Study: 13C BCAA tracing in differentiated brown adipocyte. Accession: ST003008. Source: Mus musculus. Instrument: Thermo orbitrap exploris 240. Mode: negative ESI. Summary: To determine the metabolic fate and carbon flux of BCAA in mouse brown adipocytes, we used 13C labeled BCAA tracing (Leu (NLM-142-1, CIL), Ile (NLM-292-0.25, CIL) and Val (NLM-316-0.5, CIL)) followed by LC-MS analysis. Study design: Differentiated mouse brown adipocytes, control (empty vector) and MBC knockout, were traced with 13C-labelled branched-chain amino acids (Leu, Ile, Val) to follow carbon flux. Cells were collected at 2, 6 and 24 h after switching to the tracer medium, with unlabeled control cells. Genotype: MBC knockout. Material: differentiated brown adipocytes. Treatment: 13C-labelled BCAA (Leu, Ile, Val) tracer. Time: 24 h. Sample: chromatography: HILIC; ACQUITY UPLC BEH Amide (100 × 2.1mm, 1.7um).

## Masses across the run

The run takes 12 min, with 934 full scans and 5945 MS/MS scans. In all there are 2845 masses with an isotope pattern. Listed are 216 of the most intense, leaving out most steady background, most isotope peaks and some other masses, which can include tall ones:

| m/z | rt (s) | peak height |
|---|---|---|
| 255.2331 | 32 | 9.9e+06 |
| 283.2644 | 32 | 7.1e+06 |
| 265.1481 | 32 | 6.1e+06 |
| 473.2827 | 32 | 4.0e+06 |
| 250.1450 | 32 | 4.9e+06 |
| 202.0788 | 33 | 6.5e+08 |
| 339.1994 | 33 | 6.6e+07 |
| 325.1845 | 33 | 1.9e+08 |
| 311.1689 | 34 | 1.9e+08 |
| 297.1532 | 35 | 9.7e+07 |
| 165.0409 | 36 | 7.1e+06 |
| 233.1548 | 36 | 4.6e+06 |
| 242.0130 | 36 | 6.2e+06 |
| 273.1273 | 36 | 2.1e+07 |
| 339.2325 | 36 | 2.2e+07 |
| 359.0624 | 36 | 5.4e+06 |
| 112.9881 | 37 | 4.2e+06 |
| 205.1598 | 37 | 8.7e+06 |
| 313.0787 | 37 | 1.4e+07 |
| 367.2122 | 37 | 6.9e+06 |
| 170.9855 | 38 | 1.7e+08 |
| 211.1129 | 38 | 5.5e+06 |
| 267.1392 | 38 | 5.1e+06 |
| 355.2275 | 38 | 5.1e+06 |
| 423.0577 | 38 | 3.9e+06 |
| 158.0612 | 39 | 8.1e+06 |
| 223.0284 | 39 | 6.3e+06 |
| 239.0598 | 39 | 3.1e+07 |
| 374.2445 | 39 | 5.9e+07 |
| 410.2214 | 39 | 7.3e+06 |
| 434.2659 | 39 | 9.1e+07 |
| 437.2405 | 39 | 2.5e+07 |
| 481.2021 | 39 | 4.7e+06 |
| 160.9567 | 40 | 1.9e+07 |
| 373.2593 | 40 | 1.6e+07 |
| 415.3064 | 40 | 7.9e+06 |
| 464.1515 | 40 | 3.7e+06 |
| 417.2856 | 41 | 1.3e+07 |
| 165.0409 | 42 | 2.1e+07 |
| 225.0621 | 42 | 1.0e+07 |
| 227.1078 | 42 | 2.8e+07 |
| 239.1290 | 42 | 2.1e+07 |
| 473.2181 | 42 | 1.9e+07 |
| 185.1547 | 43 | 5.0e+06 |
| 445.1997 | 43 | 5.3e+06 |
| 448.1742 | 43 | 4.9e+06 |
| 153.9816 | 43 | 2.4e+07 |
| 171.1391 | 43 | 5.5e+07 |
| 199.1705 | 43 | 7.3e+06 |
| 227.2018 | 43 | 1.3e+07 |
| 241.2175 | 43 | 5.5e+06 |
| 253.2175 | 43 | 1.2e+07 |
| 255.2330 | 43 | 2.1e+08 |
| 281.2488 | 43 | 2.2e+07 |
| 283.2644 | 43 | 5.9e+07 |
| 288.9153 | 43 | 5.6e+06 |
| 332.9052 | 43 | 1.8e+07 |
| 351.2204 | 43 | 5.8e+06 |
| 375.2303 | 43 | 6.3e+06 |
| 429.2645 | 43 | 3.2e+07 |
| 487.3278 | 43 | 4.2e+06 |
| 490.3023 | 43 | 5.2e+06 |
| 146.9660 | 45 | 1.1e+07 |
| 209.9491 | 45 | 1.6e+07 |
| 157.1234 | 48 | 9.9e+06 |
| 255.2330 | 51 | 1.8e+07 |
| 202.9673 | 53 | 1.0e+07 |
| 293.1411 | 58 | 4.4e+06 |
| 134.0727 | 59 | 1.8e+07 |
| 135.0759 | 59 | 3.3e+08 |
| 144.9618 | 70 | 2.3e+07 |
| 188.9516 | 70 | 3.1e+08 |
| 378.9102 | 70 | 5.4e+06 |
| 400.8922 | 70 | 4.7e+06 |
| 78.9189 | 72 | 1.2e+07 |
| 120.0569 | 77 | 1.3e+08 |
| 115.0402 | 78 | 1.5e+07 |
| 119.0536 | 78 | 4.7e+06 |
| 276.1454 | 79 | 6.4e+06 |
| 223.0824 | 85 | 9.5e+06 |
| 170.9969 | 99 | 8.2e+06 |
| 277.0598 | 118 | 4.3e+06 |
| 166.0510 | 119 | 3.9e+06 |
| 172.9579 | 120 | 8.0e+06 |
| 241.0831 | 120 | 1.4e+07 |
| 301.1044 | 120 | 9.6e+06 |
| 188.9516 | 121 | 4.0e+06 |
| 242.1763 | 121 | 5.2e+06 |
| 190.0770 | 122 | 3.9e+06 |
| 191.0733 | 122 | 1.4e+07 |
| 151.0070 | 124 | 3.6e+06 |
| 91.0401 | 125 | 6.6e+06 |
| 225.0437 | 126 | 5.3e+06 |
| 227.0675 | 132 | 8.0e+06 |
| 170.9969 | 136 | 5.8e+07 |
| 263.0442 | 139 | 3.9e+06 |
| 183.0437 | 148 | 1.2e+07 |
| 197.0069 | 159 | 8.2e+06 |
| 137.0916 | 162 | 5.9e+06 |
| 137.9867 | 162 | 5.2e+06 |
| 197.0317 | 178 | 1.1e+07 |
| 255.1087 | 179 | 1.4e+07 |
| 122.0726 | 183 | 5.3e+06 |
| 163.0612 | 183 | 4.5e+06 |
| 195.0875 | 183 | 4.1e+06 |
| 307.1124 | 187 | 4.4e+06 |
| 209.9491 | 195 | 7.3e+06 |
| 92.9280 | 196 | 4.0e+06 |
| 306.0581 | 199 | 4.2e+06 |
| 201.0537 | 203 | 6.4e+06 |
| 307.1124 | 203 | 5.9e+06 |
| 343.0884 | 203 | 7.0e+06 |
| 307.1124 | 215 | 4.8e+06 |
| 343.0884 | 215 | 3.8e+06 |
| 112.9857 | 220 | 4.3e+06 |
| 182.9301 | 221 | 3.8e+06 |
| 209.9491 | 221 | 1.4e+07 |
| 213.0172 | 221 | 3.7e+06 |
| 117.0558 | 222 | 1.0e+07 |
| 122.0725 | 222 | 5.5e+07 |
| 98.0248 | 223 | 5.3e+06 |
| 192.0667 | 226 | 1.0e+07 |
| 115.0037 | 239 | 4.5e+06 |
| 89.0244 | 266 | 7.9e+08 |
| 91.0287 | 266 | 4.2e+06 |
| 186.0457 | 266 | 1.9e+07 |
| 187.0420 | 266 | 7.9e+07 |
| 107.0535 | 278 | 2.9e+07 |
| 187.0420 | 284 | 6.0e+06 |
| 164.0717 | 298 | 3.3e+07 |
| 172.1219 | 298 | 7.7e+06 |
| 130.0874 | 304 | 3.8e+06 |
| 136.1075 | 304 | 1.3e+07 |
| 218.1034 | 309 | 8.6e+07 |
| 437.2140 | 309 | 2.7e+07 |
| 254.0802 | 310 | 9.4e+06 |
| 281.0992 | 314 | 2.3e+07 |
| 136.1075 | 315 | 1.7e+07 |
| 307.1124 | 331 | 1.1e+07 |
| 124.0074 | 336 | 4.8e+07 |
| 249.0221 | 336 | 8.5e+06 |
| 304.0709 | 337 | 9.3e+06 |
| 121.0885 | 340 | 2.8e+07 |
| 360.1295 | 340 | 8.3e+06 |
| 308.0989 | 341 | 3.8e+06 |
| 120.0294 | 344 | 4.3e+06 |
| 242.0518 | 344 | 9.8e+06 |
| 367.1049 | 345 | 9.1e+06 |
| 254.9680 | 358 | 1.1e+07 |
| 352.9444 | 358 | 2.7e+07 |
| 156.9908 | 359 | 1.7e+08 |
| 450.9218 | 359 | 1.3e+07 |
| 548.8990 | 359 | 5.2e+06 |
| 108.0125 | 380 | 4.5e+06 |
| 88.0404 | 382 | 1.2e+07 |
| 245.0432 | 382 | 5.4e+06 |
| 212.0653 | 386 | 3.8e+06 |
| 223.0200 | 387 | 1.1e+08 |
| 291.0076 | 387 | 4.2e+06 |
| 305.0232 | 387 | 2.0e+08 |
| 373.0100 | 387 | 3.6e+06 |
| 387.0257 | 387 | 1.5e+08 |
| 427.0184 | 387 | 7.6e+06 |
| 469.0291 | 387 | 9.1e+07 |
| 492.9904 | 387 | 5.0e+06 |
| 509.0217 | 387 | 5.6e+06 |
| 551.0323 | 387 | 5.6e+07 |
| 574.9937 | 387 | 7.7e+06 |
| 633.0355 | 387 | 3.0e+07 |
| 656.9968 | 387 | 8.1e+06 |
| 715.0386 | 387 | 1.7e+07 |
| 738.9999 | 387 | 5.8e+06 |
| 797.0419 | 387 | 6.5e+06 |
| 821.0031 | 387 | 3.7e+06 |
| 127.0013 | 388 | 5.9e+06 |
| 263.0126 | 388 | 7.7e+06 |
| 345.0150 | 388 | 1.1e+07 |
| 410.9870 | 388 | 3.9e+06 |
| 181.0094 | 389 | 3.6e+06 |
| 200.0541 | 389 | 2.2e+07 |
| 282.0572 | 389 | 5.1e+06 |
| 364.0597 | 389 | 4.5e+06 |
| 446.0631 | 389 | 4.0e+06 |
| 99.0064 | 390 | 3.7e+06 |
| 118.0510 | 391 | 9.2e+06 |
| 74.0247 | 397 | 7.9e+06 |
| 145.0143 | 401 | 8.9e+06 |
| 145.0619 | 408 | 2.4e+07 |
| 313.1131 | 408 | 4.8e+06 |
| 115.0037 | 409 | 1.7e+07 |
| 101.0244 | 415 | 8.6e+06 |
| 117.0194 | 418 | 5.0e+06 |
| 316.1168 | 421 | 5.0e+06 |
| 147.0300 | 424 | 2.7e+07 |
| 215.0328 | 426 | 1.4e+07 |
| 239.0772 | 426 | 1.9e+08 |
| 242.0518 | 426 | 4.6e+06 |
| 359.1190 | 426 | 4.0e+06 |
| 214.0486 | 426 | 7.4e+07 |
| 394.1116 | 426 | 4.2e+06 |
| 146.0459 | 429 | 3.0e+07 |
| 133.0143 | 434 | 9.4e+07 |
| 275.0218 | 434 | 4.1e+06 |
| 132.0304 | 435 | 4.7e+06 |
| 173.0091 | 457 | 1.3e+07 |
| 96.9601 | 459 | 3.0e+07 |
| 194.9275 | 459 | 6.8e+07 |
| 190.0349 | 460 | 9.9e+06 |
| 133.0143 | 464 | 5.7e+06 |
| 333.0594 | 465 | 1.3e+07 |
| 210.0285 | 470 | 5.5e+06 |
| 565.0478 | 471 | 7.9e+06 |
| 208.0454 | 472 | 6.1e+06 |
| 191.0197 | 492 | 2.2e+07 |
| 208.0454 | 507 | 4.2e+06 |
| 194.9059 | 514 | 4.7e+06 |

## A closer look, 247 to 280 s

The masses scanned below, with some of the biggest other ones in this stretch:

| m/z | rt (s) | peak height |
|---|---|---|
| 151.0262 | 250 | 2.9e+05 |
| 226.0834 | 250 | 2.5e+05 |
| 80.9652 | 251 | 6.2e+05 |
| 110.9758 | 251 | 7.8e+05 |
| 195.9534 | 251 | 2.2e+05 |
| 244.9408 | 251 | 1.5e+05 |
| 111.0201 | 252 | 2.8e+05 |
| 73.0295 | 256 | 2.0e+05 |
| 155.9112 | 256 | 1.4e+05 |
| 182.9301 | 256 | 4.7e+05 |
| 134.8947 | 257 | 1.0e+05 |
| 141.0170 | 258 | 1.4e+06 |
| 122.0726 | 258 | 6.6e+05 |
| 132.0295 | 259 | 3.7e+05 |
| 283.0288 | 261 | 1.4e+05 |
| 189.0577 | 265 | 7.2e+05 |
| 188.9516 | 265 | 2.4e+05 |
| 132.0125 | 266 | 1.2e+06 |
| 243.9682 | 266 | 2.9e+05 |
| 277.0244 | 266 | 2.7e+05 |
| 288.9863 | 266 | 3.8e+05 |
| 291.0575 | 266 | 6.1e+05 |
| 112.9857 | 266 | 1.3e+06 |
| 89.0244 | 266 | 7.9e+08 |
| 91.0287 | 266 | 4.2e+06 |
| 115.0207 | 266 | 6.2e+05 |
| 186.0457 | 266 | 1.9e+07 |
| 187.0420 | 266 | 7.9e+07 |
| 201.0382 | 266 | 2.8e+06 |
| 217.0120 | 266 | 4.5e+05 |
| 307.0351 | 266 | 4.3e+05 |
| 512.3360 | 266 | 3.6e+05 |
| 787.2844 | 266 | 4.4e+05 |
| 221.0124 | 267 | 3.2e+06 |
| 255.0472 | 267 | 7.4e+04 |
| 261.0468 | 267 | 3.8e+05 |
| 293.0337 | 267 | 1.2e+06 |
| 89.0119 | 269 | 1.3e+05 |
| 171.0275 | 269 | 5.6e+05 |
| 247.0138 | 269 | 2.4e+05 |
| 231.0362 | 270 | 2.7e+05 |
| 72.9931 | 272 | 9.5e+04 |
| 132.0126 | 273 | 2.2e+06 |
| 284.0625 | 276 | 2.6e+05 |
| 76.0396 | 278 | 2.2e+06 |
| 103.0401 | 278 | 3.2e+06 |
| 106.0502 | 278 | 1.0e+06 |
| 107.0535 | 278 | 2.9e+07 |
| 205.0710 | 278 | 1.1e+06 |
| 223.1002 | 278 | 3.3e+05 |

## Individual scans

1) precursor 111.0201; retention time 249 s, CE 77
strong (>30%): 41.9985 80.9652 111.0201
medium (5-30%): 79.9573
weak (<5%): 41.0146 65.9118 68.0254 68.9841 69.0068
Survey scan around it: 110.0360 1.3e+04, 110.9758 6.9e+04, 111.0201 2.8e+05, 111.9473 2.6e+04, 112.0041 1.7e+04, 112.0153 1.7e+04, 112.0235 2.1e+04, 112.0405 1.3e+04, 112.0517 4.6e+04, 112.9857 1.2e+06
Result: Ion C4H3N2O2-, likely [M-H]- of C4H4N2O2; structure open.

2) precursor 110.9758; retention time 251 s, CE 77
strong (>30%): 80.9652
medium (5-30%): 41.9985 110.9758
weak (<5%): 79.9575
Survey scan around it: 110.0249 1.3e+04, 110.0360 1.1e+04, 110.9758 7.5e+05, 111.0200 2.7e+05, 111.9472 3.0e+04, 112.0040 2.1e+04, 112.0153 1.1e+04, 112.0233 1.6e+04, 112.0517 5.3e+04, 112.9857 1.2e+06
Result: Likely Hydroxymethanesulfonic acid, O=S(=O)(O)CO (CH4O4S, [M-H]-). (p = 0.78). Class: Organic sulfonic acids and derivatives.
Assigned peaks: m/z 80.9652 HO3S- loss of CH2O | m/z 110.9758 precursor
Ranked candidates for CH4O4S [M-H]-: Hydroxymethanesulfonic acid, O=S(=O)(O)CO, p=0.78 | other, p=0.22

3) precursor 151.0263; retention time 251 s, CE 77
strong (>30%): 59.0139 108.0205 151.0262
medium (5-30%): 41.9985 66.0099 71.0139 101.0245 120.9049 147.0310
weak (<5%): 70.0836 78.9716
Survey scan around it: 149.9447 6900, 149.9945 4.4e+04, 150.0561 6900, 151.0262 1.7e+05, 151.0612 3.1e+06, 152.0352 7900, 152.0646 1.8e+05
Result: The ion is C5H3N4O2-. The spectrum may be mixed.

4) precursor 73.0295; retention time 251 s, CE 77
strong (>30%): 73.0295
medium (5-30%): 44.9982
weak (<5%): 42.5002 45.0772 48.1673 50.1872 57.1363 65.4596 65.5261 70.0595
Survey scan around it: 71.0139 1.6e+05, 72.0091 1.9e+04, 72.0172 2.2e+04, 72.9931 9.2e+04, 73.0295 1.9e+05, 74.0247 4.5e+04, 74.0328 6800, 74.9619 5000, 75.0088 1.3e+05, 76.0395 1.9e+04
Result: The ion is C3H5O2-.

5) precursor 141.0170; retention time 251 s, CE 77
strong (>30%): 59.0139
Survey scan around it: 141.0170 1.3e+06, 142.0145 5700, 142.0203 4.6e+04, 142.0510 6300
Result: Tentative composition C4H6NaO4-. Another ion of the same compound would help confirm this. (p = 0.86).
Assigned peaks: m/z 59.0139 C2H3O2- loss of C2H3NaO2

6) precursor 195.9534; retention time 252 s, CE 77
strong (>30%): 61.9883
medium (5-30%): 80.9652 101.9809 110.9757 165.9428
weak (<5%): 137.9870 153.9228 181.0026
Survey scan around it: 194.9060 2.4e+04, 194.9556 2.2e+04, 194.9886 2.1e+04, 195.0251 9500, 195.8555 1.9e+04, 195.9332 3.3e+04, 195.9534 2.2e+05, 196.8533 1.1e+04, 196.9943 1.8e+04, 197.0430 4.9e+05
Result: Reads as inorganic or metal-containing ion. (p = 0.80)

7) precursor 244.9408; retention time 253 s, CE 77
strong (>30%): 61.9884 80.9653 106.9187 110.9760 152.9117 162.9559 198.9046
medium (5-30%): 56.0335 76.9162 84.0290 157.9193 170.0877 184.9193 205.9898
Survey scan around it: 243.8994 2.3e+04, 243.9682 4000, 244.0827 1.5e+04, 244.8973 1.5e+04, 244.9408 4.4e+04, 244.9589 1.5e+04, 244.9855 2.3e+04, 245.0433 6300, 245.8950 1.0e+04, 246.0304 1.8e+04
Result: Elutes with scan 2, and together they fit one molecule, CH4O4S, as [M-H]- there and [2M+Na-2H]- here. Going by this scan only: Reads as inorganic or metal-containing ion. (p = 0.80) The spectrum may be mixed.

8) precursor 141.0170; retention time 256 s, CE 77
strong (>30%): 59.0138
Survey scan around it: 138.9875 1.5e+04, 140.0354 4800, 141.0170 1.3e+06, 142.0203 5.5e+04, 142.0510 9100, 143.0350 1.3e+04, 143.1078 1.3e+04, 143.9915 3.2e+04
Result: Ion C4H6NaO4-, likely [M+Na-2H]- of C4H8O4; structure open. Another ion of the same compound would help confirm this. (p = 0.92).
Assigned peaks: m/z 59.0138 C2H3O2- loss of C2H3NaO2

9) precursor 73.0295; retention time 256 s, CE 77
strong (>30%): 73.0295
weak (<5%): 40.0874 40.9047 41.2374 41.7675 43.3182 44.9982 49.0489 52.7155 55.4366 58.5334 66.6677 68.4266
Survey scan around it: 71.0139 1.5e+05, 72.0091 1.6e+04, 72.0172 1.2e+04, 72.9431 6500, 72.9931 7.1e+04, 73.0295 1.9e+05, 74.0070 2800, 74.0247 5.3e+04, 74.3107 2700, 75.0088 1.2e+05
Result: The ion is C3H5O2-.

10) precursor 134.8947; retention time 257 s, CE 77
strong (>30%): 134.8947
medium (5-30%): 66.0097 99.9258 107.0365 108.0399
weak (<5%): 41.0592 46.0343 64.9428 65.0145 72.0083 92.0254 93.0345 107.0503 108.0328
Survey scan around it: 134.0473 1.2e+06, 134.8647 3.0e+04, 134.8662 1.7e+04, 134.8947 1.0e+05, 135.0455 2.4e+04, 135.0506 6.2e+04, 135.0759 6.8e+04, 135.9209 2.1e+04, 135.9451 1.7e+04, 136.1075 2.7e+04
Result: No annotation. The spectrum may be mixed.

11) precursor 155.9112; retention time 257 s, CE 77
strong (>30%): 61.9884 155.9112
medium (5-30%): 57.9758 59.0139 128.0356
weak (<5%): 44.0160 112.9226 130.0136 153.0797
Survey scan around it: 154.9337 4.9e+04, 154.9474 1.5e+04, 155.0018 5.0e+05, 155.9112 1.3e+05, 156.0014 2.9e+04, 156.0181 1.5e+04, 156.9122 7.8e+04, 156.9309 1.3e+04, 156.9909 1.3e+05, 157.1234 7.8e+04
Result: Reads as inorganic or metal-containing ion. (p = 0.80)

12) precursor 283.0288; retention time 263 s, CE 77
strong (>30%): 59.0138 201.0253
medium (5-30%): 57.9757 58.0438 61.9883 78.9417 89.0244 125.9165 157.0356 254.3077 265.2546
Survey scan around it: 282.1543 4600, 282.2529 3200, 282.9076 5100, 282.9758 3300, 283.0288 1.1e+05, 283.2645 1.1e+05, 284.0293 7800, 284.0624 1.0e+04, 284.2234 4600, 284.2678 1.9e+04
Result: Fragments with one fitting formula: 89.0244 C3H5O3-, 59.0138 C2H3O2-. The spectrum may be mixed.

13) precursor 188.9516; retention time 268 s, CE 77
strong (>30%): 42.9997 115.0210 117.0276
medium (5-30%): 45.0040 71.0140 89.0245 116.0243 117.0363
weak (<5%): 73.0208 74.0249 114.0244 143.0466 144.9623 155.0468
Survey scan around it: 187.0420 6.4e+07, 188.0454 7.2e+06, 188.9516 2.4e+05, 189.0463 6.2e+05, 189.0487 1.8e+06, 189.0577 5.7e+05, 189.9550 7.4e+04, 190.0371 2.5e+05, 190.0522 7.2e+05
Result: No annotation. The spectrum may be mixed.

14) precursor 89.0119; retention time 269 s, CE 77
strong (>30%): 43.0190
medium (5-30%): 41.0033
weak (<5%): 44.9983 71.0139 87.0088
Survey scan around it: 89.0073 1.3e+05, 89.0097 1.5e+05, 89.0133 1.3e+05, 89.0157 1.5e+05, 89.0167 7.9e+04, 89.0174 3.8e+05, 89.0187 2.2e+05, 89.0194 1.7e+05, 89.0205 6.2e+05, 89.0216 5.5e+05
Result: Fragments with one fitting formula: 43.0190 C2H3O-, 41.0033 C2HO-. The spectrum may be mixed.

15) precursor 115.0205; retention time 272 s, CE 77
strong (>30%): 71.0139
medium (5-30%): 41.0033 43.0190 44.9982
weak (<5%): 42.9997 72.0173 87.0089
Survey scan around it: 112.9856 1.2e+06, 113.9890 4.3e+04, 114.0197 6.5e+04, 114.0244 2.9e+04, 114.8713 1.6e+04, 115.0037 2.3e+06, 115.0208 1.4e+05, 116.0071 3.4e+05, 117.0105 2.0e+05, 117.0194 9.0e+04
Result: Fragments with one fitting formula: 43.0190 C2H3O-, 41.0033 C2HO-. The spectrum may be mixed.

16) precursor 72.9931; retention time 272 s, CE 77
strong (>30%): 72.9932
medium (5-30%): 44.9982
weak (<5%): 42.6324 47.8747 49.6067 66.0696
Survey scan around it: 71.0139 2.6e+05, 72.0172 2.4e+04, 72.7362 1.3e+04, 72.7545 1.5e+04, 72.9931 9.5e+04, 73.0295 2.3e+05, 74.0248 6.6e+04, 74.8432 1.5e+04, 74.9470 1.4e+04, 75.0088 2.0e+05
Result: The ion is C2HO3-. May be an in-source fragment. The spectrum may be mixed.

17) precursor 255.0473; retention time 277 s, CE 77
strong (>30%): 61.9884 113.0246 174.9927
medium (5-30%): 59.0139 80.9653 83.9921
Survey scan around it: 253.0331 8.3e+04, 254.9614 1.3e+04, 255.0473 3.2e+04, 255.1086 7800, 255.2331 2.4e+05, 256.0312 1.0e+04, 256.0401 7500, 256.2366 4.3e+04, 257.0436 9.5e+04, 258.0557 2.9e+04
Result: Likely magnesium adduct ion: MgC8H11N2O6-. (p = 0.51) The spectrum may be mixed.

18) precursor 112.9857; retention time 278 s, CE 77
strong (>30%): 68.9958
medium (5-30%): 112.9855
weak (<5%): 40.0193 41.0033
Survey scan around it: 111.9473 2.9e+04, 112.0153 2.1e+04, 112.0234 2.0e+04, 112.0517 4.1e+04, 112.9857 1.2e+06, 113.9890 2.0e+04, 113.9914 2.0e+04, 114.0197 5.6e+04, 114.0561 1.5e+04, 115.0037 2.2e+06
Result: Likely Trifluoroacetic acid, O=C(O)C(F)(F)F (C2HF3O2, [M-H]-). (p = 0.78). Class: Carboxylic acids and derivatives. This scan alone may not settle the call.
Assigned peaks: m/z 68.9958 CF3- loss of CO2 | m/z 112.9855 precursor
Ranked candidates for C2HF3O2 [M-H]-: Trifluoroacetic acid, O=C(O)C(F)(F)F, p=0.78 | other, p=0.22

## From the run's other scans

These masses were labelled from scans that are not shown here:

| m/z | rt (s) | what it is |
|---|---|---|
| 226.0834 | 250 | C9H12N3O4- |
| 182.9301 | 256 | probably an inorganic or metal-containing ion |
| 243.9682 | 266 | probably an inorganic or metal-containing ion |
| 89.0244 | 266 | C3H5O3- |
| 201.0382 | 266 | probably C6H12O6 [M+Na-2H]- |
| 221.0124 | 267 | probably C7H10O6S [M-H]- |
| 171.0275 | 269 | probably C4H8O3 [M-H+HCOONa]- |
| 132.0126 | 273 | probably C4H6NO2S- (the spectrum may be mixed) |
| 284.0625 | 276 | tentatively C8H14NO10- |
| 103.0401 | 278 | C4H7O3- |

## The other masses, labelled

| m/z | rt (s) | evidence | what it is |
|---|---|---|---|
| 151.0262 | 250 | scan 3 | probably C5H3N4O2- (the spectrum may be mixed) |
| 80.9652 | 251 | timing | probably an in-source fragment of the molecule that gives 110.9758 (likely Hydroxymethanesulfonic acid) |
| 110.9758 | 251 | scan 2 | likely Hydroxymethanesulfonic acid, CH4O4S [M-H]- |
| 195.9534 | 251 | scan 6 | probably an inorganic or metal-containing ion |
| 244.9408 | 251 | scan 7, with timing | probably [2M+Na-2H]- of the molecule that gives 110.9758 (likely Hydroxymethanesulfonic acid) |
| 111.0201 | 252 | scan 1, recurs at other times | probably C4H4N2O2 [M-H]- (perhaps background, or a peak's tail) |
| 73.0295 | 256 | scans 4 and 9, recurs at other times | probably C3H5O2- (perhaps background, or a peak's tail) |
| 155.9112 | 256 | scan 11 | probably an inorganic or metal-containing ion |
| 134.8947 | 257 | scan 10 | no label |
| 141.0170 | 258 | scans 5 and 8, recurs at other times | probably C4H8O4 [M+Na-2H]- (perhaps background, or a peak's tail) |
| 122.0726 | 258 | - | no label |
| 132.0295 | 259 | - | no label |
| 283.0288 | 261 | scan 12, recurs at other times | no label (perhaps background, or a peak's tail) |
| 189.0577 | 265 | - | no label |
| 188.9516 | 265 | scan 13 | no label |
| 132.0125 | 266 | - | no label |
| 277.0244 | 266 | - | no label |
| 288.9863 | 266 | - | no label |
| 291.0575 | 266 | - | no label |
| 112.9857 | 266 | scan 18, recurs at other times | likely Trifluoroacetic acid, C2HF3O2 [M-H]-, usually a lab contaminant (perhaps background, or a peak's tail) |
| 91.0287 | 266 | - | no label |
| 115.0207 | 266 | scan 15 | no label |
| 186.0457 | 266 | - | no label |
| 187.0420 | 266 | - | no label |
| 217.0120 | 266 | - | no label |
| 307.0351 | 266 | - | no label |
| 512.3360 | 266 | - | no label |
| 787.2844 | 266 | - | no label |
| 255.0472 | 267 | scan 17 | probably a magnesium adduct ion |
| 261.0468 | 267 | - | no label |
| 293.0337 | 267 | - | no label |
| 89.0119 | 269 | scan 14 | no label |
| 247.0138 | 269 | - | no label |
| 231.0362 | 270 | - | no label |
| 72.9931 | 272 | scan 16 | probably C2HO3- (the spectrum may be mixed) |
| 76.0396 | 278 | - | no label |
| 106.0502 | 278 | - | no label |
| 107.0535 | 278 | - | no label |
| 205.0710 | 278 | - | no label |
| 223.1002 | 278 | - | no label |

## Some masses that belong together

- At 251 s, 3 masses probably come from one molecule, likely Hydroxymethanesulfonic acid (CH4O4S): 110.9758 [M-H]-, 244.9408 [2M+Na-2H]- and 80.9652 fragment.